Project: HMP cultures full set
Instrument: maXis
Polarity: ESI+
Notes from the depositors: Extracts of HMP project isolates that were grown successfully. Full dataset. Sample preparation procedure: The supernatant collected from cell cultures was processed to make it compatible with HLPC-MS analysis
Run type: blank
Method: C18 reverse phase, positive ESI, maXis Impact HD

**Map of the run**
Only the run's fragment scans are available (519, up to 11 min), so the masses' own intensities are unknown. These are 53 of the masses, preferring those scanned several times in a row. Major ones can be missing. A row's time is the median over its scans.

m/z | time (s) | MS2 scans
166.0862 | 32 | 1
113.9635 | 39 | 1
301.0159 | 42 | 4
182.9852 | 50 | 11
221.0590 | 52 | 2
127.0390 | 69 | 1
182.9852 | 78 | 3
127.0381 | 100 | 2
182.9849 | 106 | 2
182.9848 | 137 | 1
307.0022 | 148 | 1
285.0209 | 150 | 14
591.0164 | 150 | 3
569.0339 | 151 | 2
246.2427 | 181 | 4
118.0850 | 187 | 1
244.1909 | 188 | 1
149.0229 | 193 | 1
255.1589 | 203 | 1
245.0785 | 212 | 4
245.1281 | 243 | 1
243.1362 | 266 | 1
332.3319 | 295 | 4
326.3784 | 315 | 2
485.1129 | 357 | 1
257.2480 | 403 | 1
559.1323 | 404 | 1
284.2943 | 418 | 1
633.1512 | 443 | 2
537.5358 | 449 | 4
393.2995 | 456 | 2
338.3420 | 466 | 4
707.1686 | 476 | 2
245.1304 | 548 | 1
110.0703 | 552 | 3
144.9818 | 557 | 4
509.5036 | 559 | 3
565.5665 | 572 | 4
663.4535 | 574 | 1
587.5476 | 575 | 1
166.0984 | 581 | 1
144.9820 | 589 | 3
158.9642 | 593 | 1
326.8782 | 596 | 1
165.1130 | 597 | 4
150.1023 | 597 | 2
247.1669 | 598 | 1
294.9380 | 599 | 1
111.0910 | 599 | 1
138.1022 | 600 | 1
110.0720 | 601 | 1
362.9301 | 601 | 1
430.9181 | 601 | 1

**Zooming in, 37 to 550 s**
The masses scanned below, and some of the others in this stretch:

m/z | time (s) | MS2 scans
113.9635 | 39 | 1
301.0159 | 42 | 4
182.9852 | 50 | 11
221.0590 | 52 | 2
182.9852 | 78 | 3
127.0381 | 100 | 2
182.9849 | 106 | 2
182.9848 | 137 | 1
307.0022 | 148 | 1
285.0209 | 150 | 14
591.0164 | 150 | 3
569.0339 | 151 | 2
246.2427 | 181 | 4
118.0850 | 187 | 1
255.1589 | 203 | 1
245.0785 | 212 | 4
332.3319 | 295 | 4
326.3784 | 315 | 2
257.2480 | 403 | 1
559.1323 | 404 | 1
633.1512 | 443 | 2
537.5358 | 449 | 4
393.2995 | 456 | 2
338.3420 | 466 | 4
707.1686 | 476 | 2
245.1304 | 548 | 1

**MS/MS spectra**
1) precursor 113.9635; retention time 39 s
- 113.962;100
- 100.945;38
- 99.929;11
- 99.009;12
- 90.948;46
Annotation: Likely iron adduct ion: FeC2H4NO+. This scan alone may not settle the call.

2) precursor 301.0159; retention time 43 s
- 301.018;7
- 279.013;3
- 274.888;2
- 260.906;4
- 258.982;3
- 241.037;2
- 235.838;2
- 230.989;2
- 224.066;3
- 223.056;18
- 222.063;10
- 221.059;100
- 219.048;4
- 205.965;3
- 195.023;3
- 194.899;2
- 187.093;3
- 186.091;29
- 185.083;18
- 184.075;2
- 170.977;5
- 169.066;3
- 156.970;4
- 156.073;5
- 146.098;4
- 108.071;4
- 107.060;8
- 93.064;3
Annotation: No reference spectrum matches. No formula scored well. Losses from the precursor: SO3 to 221.059.

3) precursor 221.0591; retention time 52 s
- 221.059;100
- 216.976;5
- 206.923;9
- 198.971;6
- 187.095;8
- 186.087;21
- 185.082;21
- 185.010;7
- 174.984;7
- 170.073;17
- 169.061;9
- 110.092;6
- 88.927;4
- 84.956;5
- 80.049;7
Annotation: The ion is C10H10ClN4+. This scan alone may not settle the call.

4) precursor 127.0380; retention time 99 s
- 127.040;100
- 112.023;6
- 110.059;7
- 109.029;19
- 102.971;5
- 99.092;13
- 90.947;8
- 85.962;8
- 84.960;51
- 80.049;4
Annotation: Tentative composition C6H7O3+. This scan alone may not settle the call.

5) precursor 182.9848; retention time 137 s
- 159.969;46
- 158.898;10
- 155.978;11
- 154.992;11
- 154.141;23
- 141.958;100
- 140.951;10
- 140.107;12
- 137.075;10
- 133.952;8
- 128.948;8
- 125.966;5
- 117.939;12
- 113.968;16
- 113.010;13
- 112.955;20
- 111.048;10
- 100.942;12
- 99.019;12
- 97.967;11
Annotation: Likely inorganic or metal-containing ion. This scan alone may not settle the call.

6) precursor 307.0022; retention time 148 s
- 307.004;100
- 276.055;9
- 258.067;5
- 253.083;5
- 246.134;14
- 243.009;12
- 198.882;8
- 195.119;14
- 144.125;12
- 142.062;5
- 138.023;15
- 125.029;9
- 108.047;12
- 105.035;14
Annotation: The ion is C10H9ClN4NaO2S+. This ion alone may not settle the call.

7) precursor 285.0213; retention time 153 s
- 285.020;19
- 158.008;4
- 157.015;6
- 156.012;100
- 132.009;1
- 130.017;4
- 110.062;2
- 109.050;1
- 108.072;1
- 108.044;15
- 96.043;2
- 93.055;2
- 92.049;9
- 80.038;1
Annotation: Neutral formula C10H9ClN4O2S ([M+H]+); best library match Sulfachloropyridazine, SMILES Nc1ccc(S(=O)(=O)Nc2ccc(Cl)nn2)cc1. Alternative with the same formula: Sulfaclozine (Nc1ccc(S(=O)(=O)Nc2cncc(Cl)n2)cc1). Compound class: Benzenoids / Benzene and substituted derivatives.
Peak assignments:
- m/z 92.049 C6H6N+
- m/z 108.044 C6H6NO+
- m/z 130.017 C4H5ClN3+
- m/z 156.012 C6H6NO2S+
- m/z 285.020 C10H10ClN4O2S+ precursor

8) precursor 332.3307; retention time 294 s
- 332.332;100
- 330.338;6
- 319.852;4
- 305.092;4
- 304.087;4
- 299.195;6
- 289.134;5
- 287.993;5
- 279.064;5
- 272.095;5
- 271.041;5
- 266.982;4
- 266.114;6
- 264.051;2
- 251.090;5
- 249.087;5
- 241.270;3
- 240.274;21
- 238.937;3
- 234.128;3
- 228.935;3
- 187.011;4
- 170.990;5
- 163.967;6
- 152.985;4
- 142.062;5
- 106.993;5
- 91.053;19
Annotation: Tentative composition C23H42N+.

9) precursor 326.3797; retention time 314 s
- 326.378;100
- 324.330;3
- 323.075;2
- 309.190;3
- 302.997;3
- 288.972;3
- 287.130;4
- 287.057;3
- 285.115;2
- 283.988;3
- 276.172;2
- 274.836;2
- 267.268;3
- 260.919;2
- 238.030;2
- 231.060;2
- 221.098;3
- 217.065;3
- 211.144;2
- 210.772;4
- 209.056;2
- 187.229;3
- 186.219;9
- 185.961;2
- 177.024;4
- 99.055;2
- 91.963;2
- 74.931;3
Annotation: Tentative composition C22H48N+. This scan alone may not settle the call.

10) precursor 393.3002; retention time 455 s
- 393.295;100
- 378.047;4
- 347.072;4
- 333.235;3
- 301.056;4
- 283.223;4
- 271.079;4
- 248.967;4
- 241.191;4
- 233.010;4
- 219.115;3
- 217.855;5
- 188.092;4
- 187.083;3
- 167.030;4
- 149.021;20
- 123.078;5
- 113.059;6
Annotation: Tentative composition C22H42NaO4+. This scan alone may not settle the call.

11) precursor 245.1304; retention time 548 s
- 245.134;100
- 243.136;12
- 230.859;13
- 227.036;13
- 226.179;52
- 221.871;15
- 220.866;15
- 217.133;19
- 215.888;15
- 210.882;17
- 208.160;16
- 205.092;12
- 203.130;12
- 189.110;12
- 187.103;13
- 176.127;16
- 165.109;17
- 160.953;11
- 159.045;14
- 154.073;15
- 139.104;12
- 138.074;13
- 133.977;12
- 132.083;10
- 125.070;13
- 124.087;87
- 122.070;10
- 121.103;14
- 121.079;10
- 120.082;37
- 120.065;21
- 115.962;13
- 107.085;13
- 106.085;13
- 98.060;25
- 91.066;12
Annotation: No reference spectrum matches. No formula scored well. Fragments with one fitting formula: 107.085 C8H11+, 106.085 C4H12NO2+, 98.060 C5H8NO+.

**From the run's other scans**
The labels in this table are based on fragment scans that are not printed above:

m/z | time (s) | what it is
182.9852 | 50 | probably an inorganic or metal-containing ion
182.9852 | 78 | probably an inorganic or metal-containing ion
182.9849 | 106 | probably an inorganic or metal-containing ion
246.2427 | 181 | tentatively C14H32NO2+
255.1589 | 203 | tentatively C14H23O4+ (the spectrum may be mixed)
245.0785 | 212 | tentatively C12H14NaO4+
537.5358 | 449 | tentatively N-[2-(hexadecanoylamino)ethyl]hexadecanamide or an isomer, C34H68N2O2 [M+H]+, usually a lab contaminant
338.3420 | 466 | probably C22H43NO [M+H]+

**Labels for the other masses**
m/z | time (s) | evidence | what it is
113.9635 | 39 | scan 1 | probably an iron adduct ion
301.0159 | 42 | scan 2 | no label
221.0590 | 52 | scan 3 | probably C10H10ClN4+
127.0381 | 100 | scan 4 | tentatively C6H7O3+
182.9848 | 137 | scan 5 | probably an inorganic or metal-containing ion
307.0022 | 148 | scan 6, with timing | probably [M+Na]+ of the molecule that gives 285.0209 (putatively Sulfachloropyridazine or an isomer), often an added standard
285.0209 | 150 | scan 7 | putatively Sulfachloropyridazine or an isomer, C10H9ClN4O2S [M+H]+, often an added standard
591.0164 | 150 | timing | probably [2M+Na]+ of the molecule that gives 285.0209 (putatively Sulfachloropyridazine or an isomer), often an added standard
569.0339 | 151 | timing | probably [2M+H]+ of the molecule that gives 285.0209 (putatively Sulfachloropyridazine or an isomer), often an added standard
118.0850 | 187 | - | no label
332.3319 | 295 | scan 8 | tentatively C23H42N+
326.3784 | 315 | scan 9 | tentatively C22H48N+
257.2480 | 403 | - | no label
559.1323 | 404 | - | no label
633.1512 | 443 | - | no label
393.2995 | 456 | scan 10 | tentatively C22H42NaO4+
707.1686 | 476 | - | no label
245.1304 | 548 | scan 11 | no label

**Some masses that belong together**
- At 150 s, 4 masses probably come from one molecule, putatively Sulfachloropyridazine or an isomer (C10H9ClN4O2S), often an added standard: 285.0209 [M+H]+, 307.0022 [M+Na]+, 569.0339 [2M+H]+ and 591.0164 [2M+Na]+.